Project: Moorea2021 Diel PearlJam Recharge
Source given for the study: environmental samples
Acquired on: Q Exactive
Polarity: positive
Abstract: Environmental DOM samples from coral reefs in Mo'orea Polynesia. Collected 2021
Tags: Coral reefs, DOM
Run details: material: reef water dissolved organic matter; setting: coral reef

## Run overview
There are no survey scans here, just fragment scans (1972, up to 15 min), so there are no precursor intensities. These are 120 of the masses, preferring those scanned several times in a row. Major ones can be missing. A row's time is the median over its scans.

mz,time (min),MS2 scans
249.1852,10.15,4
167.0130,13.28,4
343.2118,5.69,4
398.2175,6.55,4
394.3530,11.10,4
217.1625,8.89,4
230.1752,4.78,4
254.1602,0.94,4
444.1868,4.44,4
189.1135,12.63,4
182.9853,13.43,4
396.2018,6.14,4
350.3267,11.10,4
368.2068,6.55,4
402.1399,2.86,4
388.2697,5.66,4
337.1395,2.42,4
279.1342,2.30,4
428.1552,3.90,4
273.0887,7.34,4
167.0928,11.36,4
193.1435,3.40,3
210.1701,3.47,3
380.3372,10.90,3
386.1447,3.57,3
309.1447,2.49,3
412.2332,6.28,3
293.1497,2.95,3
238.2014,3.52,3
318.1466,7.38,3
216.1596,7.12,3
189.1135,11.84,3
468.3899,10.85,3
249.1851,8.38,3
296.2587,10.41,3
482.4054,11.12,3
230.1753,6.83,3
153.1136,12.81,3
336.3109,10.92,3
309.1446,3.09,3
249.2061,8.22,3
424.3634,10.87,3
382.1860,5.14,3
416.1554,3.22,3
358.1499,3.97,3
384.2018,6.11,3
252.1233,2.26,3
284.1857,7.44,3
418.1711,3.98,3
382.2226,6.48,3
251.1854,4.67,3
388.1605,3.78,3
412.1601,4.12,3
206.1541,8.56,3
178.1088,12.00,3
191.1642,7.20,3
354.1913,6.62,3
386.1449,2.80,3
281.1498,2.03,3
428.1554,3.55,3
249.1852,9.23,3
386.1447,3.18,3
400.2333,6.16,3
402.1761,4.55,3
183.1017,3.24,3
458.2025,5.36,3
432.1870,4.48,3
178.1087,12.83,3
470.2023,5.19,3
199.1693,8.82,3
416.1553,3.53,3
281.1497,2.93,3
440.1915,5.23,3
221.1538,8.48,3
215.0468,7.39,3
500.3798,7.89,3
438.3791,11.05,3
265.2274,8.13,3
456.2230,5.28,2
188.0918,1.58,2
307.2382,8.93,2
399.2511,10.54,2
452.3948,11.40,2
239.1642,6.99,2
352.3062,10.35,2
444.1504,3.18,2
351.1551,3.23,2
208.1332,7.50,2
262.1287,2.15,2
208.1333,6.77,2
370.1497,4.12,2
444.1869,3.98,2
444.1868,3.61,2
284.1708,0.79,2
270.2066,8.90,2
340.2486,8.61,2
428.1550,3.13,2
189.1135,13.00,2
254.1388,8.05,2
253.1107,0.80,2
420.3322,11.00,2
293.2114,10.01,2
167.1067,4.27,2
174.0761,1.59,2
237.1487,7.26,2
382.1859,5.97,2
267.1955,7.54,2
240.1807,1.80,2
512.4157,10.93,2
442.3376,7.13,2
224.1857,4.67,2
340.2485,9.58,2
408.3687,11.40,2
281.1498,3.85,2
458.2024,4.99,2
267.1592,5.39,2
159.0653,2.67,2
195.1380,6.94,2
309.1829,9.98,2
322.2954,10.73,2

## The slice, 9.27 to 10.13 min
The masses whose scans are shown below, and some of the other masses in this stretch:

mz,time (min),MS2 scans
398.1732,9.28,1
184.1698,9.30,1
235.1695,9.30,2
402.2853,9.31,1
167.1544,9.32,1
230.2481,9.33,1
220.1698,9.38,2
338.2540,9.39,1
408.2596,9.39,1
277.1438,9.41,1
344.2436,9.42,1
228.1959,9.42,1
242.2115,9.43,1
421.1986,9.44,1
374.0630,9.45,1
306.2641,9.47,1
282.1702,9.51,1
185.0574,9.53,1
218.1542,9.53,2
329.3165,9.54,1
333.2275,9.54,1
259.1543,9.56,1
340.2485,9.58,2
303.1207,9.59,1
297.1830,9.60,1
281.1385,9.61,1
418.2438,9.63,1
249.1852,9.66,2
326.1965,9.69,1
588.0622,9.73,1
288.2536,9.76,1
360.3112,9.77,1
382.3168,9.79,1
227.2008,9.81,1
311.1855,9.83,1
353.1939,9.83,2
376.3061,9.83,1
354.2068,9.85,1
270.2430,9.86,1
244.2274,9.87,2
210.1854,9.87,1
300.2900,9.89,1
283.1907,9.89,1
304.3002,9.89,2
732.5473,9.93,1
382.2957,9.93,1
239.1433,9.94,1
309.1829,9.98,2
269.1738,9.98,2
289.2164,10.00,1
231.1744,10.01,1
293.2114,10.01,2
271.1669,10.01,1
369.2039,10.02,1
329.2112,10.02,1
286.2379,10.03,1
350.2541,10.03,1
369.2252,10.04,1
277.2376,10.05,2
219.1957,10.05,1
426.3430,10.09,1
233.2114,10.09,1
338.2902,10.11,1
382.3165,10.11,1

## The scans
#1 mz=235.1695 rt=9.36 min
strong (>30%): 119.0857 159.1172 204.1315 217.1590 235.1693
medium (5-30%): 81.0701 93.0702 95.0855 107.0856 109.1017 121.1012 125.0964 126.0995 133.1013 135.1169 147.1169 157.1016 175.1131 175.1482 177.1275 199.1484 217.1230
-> Ion formula C15H23O2+; adduct and structure open. Confidence 1.00.
Peaks: 81.0701 = C6H9+; 93.0702 = C7H9+; 95.0855 = C7H11+; 107.0856 = C8H11+; 109.1017 = C8H13+; 119.0857 = C9H11+; 121.1012 = C9H13+; 125.0964 = C8H13O+; 133.1013 = C10H13+; 135.1169 = C10H15+; 147.1169 = C11H15+; 157.1016 = C12H13+; 159.1172 = C12H15+; 175.1482 = C13H19+; 177.1275 = C12H17O+; 199.1484 = C15H19+; 217.1590 = C15H21O+; 235.1693 = C15H23O2+ (precursor)

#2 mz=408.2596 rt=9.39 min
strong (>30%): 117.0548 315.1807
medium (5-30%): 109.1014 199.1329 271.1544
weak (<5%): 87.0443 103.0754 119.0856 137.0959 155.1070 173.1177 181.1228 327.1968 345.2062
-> Likely formula C19H34O8 ([M+NH4]+, ion C19H38NO8+). Confidence 0.85.
Peaks: 87.0443 = C4H7O2+; 103.0754 = C5H11O2+; 109.1014 = C8H13+; 117.0548 = C5H9O3+; 173.1177 = C9H17O3+; 199.1329 = C11H19O3+; 315.1807 = C16H27O6+

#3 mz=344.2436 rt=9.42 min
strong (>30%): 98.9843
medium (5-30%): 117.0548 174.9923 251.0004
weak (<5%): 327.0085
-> Best ion formula, uncertain: C18H34NO5+. This ion alone may not settle the call. Some main peaks are unassigned, so the spectrum may be mixed.

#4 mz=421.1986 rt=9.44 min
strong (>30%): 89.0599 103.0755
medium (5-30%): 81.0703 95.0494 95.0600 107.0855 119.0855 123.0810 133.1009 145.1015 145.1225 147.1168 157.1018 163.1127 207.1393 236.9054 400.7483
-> By mass alone: 157.1018 C12H13+, 147.1168 C11H15+, 145.1225 C8H17O2+, 145.1015 C11H13+, 133.1009 C10H13+, 123.0810 C8H11O+, 119.0855 C9H11+, 107.0855 C8H11+, 103.0755 C5H11O2+, 95.0600 C5H7N2+, 95.0494 C6H7O+, 89.0599 C4H9O2+, 81.0703 C6H9+. Possible markers: 89.0599 (polyethylene glycol unit). Ranked ion formulas (unconfirmed): C22H25N6O3+ 0.17. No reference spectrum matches.

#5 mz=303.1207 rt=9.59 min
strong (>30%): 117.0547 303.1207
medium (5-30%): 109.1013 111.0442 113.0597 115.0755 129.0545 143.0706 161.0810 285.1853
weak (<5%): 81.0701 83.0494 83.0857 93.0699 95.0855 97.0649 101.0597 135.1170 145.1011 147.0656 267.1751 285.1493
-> Likely formula C15H20O5 ([M+Na]+, ion C15H20NaO5+). Confidence 0.92.
Peaks: 109.1013 = C8H13+; 111.0442 = C6H7O2+; 113.0597 = C6H9O2+; 115.0755 = C6H11O2+; 117.0547 = C5H9O3+; 129.0545 = C6H9O3+; 143.0706 = C7H11O3+; 161.0810 = C7H13O4+; 303.1207 = C15H20NaO5+ (precursor)

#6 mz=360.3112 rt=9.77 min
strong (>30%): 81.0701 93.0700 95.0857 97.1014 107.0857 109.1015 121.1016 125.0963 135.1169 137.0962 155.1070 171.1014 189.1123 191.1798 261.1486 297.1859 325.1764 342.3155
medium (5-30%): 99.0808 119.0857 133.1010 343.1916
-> Likely formula C20H38O4 ([M+NH4]+, ion C20H42NO4+). Confidence 0.82.
Peaks: 81.0701 = C6H9+; 93.0700 = C7H9+; 95.0857 = C7H11+; 97.1014 = C7H13+; 99.0808 = C6H11O+; 107.0857 = C8H11+; 109.1015 = C8H13+; 119.0857 = C9H11+; 121.1016 = C9H13+; 125.0963 = C8H13O+; 133.1010 = C10H13+; 135.1169 = C10H15+; 137.0962 = C9H13O+; 155.1070 = C9H15O2+; 171.1014 = C9H15O3+; 189.1123 = C9H17O4+; 191.1798 = C14H23+

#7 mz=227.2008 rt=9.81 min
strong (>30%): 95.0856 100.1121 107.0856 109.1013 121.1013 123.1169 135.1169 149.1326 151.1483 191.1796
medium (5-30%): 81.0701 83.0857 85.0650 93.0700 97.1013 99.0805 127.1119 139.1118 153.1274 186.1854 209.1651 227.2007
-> Likely formula C14H26O2 ([M+H]+, ion C14H27O2+). Confidence 0.93.
Peaks: 81.0701 = C6H9+; 83.0857 = C6H11+; 85.0650 = C5H9O+; 93.0700 = C7H9+; 95.0856 = C7H11+; 97.1013 = C7H13+; 99.0805 = C6H11O+; 107.0856 = C8H11+; 109.1013 = C8H13+; 121.1013 = C9H13+; 123.1169 = C9H15+; 127.1119 = C8H15O+; 139.1118 = C9H15O+; 149.1326 = C11H17+; 151.1483 = C11H19+; 153.1274 = C10H17O+; 191.1796 = C14H23+; 227.2007 = C14H27O2+ (precursor)

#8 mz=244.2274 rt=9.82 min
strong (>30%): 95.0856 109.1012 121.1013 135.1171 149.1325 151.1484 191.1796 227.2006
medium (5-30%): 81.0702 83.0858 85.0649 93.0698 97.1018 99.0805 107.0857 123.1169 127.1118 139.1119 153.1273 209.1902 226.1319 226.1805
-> Comes out with scan 7, and the two masses fit one molecule, C14H26O2, as [M+H]+ there and [M+NH4]+ here. The ion is then C14H30NO2+.
Peaks: 81.0702 = C6H9+; 83.0858 = C6H11+; 85.0649 = C5H9O+; 93.0698 = C7H9+; 95.0856 = C7H11+; 97.1018 = C7H13+; 99.0805 = C6H11O+; 107.0857 = C8H11+; 109.1012 = C8H13+; 121.1013 = C9H13+; 123.1169 = C9H15+; 127.1118 = C8H15O+; 149.1325 = C11H17+; 151.1484 = C11H19+; 191.1796 = C14H23+; 209.1902 = C14H25O+; 227.2006 = C14H27O2+

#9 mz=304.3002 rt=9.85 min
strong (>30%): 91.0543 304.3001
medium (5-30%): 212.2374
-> Benzododecinium, CCCCCCCCCCCC[N+](C)(C)Cc1ccccc1 or a close isomer (C21H38N, [M]+). Confidence 0.97. Class: Benzene and substituted derivatives.
Peaks: 91.0543 = C7H7+; 212.2374 = C14H30N+; 304.3001 = C21H38N+ (precursor)

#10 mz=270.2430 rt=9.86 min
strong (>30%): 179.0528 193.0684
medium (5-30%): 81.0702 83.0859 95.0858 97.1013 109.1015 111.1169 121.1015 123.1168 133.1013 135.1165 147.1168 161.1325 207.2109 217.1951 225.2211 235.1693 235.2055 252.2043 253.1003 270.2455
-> Ion formula C16H32NO2+; adduct and structure open. Confidence 0.99.
Peaks: 81.0702 = C6H9+; 83.0859 = C6H11+; 95.0858 = C7H11+; 97.1013 = C7H13+; 109.1015 = C8H13+; 111.1169 = C8H15+; 121.1015 = C9H13+; 123.1168 = C9H15+; 133.1013 = C10H13+; 135.1165 = C10H15+; 147.1168 = C11H15+; 207.2109 = C15H27+; 217.1951 = C16H25+; 225.2211 = C15H29O+; 235.2055 = C16H27O+; 270.2455 = C16H32NO2+ (precursor)

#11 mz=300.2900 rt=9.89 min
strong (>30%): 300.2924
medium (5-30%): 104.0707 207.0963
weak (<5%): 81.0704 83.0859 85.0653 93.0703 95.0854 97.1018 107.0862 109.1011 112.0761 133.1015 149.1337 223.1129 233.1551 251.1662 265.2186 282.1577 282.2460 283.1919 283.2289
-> By mass alone: 104.0707 C4H10NO2+, 95.0854 C7H11+, 93.0703 C7H9+, 85.0653 C5H9O+, 83.0859 C6H11+, 81.0704 C6H9+. Formula: undetermined. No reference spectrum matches.

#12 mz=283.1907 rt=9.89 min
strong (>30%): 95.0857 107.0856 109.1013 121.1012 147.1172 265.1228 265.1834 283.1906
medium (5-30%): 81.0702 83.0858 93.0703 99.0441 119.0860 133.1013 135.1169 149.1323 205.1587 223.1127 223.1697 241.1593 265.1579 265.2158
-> Ion formula C16H27O4+; adduct and structure open. Confidence 0.97.
Peaks: 81.0702 = C6H9+; 83.0858 = C6H11+; 93.0703 = C7H9+; 95.0857 = C7H11+; 99.0441 = C5H7O2+; 107.0856 = C8H11+; 109.1013 = C8H13+; 119.0860 = C9H11+; 121.1012 = C9H13+; 133.1013 = C10H13+; 135.1169 = C10H15+; 147.1172 = C11H15+; 149.1323 = C11H17+; 205.1587 = C14H21O+; 223.1697 = C14H23O2+; 283.1906 = C16H27O4+ (precursor)

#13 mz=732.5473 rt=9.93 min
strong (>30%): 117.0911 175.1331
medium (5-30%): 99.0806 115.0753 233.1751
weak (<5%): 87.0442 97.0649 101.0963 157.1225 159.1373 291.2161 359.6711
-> Likely PPG (12), CC(O)COC(C)COC(C)COC(C)COC(C)COC(C)COC(C)COC(C)COC(C)COC(C)COC(C)COC(C)CO (C36H74O13, [M+NH4]+). Confidence 0.89. Class: Organooxygen compounds.
Peaks: 99.0806 = C6H11O+; 101.0963 = C6H13O+; 115.0753 = C6H11O2+; 117.0911 = C6H13O2+; 175.1331 = C9H19O3+; 233.1751 = C12H25O4+
Chance of each structure for C36H74O13 [M+NH4]+: PPG (12), CC(O)COC(C)COC(C)COC(C)COC(C)COC(C)COC(C)COC(C)COC(C)COC(C)COC(C)COC(C)CO 89%; not listed 11%

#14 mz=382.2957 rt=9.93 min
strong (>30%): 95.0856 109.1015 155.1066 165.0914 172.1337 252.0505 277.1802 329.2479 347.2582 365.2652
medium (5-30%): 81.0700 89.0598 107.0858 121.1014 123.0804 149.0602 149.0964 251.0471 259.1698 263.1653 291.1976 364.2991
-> Precursor loses H2O + NH3 to 347.2582. By mass alone: 172.1337 C9H18NO2+, 165.0914 C10H13O2+, 155.1066 C9H15O2+, 149.0964 C10H13O+, 123.0804 C8H11O+, 121.1014 C9H13+, 109.1015 C8H13+, 107.0858 C8H11+, 95.0856 C7H11+, 89.0598 C4H9O2+, 81.0700 C6H9+. Possible markers: 89.0598 (polyethylene glycol unit). Formula: undetermined. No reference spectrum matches.

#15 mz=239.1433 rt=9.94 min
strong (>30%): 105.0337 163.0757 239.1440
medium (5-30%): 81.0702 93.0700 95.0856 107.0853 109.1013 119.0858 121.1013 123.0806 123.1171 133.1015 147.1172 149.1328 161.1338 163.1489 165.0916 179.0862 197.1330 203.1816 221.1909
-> Best ion formula, uncertain: C17H19O+. Confidence 0.75.
Peaks: 81.0702 = C6H9+; 93.0700 = C7H9+; 95.0856 = C7H11+; 105.0337 = C7H5O+; 107.0853 = C8H11+; 109.1013 = C8H13+; 119.0858 = C9H11+; 121.1013 = C9H13+; 123.0806 = C8H11O+; 123.1171 = C9H15+; 133.1015 = C10H13+; 147.1172 = C11H15+; 179.0862 = C14H11+; 197.1330 = C15H17+; 239.1440 = C17H19O+ (precursor)

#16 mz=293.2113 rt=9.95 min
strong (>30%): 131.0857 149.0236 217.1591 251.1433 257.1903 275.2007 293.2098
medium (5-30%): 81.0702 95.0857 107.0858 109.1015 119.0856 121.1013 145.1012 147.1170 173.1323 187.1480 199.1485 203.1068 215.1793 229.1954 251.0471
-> Ion formula C18H29O3+; adduct and structure open. Confidence 1.00.
Peaks: 81.0702 = C6H9+; 95.0857 = C7H11+; 107.0858 = C8H11+; 109.1015 = C8H13+; 119.0856 = C9H11+; 121.1013 = C9H13+; 131.0857 = C10H11+; 145.1012 = C11H13+; 147.1170 = C11H15+; 173.1323 = C13H17+; 187.1480 = C14H19+; 199.1485 = C15H19+; 215.1793 = C16H23+; 217.1591 = C15H21O+; 229.1954 = C17H25+; 257.1903 = C18H25O+; 275.2007 = C18H27O2+; 293.2098 = C18H29O3+ (precursor)

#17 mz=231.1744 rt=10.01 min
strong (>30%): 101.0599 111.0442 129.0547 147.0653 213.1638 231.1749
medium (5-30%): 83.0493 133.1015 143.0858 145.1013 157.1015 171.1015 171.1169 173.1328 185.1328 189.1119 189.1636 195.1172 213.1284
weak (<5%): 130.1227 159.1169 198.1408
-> Best ion formula, uncertain: C16H23O+. Some main peaks are unassigned, so the spectrum may be mixed.

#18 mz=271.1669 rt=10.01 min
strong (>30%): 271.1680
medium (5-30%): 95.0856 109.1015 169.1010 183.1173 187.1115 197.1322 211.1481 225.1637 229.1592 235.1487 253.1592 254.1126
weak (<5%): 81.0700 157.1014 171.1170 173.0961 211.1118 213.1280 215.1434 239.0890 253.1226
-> Best ion formula, uncertain: C16H24NaO2+. A better scan would help confirm this.

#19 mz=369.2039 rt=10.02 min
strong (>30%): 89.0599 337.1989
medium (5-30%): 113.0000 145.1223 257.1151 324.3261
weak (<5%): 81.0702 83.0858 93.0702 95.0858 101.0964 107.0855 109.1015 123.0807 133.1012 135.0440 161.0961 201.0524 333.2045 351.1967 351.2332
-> By mass alone: 145.1223 C8H17O2+, 89.0599 C4H9O2+. Possible markers: 89.0599 (polyethylene glycol unit). Formula: undetermined. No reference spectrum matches.

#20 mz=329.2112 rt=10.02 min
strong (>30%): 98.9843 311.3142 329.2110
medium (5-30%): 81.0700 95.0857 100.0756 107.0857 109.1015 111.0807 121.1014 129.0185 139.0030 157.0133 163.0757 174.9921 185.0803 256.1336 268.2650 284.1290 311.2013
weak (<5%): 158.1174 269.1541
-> Best ion formula, uncertain: C21H29O3+. Some main peaks are unassigned, so the spectrum may be mixed.

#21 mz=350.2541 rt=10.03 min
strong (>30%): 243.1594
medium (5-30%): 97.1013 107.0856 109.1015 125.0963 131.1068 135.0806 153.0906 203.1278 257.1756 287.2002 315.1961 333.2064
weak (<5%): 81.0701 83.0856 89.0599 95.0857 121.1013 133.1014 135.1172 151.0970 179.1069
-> Likely formula C17H32O6 ([M+NH4]+, ion C17H36NO6+). Some main peaks are unassigned, so the spectrum may be mixed.

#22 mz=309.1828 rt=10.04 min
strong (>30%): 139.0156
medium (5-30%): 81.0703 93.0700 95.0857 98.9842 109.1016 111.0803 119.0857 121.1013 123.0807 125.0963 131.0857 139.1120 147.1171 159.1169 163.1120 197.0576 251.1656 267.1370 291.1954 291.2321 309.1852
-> By mass alone: 163.1120 C11H15O+, 159.1169 C12H15+, 147.1171 C11H15+, 139.1120 C9H15O+, 131.0857 C10H11+, 125.0963 C8H13O+, 123.0807 C8H11O+, 121.1013 C9H13+, 119.0857 C9H11+, 111.0803 C7H11O+, 109.1016 C8H13+, 95.0857 C7H11+, 93.0700 C7H9+, 81.0703 C6H9+. Ranked ion formulas (unconfirmed): C14H30O5P+ 0.43. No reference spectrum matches.

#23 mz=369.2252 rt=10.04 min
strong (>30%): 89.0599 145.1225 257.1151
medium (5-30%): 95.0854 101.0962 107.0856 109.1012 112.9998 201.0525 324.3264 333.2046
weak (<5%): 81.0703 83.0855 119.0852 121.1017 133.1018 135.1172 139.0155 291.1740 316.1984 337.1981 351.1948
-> Best ion formula, uncertain: C18H34NaO6+. A better scan would help confirm this. Confidence 0.72.
Peaks: 83.0855 = C6H11+; 89.0599 = C4H9O2+; 95.0854 = C7H11+; 101.0962 = C6H13O+; 107.0856 = C8H11+; 109.1012 = C8H13+; 121.1017 = C9H13+; 145.1225 = C8H17O2+; 337.1981 = C17H30NaO5+

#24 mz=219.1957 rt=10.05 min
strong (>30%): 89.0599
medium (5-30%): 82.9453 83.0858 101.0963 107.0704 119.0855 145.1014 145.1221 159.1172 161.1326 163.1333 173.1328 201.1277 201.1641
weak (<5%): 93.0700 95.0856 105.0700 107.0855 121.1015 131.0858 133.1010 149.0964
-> [M+H]+ of C12H26O3; a weak lead is 1-[2-(2-butoxyethoxy)ethoxy]butane, CCCCOCCOCCOCCCC or something close to it. Confidence 0.51. Class: Organooxygen compounds.
Peaks: 83.0858 = C6H11+; 95.0856 = C7H11+; 101.0963 = C6H13O+; 107.0704 = C4H11O3+; 107.0855 = C8H11+; 121.1015 = C9H13+; 145.1221 = C8H17O2+; 163.1333 = C8H19O3+

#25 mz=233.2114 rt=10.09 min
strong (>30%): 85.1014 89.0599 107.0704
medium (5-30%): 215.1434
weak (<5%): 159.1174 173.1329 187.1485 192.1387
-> Likely formula C13H28O3 ([M+H]+, ion C13H29O3+). Confidence 0.99.
Peaks: 85.1014 = C6H13+; 107.0704 = C4H11O3+
Chance of each structure for C13H28O3 [M+H]+: 2-(2-nonoxyethoxy)ethanol, CCCCCCCCCOCCOCCO 27%; 2-[2-(7-methyloctoxy)ethoxy]ethanol, CC(C)CCCCCCOCCOCCO 10%; not listed 63%

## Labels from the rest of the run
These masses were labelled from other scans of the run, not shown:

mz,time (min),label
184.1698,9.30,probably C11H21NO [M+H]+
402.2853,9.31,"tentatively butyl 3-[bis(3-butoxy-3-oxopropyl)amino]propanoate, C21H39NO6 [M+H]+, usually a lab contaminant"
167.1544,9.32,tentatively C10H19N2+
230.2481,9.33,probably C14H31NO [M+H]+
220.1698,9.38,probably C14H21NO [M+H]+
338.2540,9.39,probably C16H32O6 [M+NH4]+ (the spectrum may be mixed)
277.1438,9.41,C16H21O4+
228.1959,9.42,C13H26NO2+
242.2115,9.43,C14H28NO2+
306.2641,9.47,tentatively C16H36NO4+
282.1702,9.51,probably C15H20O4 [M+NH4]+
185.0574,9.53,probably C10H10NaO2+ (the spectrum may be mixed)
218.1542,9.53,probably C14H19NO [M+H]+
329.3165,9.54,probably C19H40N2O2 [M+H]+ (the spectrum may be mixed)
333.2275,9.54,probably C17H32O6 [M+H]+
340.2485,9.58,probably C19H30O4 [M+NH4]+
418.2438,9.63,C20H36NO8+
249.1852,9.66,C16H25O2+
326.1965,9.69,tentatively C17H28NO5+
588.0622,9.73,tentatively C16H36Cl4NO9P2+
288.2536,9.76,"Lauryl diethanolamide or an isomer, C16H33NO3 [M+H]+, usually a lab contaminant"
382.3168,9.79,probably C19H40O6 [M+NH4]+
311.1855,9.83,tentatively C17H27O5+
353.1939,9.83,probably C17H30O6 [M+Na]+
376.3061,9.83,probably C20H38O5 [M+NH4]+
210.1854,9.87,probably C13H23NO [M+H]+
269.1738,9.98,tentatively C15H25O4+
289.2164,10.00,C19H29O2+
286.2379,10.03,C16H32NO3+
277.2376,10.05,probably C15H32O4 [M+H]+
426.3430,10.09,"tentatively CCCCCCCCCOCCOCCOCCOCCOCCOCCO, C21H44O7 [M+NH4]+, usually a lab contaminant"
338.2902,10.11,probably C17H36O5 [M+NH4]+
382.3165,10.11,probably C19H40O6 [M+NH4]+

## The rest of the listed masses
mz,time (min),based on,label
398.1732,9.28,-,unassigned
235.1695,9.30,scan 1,C15H23O2+
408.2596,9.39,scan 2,probably C19H34O8 [M+NH4]+
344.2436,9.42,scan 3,tentatively C18H34NO5+ (the spectrum may be mixed)
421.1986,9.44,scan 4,unassigned
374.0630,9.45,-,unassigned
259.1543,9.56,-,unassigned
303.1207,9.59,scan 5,probably C15H20O5 [M+Na]+
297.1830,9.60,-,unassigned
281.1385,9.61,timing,probably [M+H]+ of the molecule that gives 303.1207 (C15H20O5)
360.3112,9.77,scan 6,probably C20H38O4 [M+NH4]+
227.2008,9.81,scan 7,probably C14H26O2 [M+H]+
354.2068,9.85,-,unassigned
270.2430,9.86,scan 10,C16H32NO2+
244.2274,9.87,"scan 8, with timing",probably [M+NH4]+ of the molecule that gives 227.2008 (C14H26O2)
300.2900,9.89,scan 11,unassigned
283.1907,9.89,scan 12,C16H27O4+
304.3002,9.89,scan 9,"Benzododecinium or an isomer, C21H38N [M]+, usually a lab contaminant"
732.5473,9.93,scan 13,"likely PPG (12), C36H74O13 [M+NH4]+, usually a lab contaminant"
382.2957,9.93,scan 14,unassigned
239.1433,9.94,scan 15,tentatively C17H19O+
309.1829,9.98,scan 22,unassigned
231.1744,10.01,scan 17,tentatively C16H23O+ (the spectrum may be mixed)
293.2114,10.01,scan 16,C18H29O3+
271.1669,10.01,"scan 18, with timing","tentatively C16H24NaO2+, though it may just be [M+K]+ of the molecule that gives 233.2114 (C13H28O3)"
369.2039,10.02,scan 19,unassigned
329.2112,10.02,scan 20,tentatively C21H29O3+ (the spectrum may be mixed)
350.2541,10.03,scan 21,probably C17H32O6 [M+NH4]+ (the spectrum may be mixed)
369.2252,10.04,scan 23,tentatively C18H34NaO6+
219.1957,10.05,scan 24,"tentatively 1-[2-(2-butoxyethoxy)ethoxy]butane or an isomer, C12H26O3 [M+H]+, usually a lab contaminant"
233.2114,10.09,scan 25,probably C13H28O3 [M+H]+

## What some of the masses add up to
- At 9.59 min, 2 masses probably come from one molecule, C15H20O5: 303.1207 [M+Na]+ and 281.1385 [M+H]+.
- At 9.81 min, 2 masses probably come from one molecule, C14H26O2: 227.2008 [M+H]+ and 244.2274 [M+NH4]+.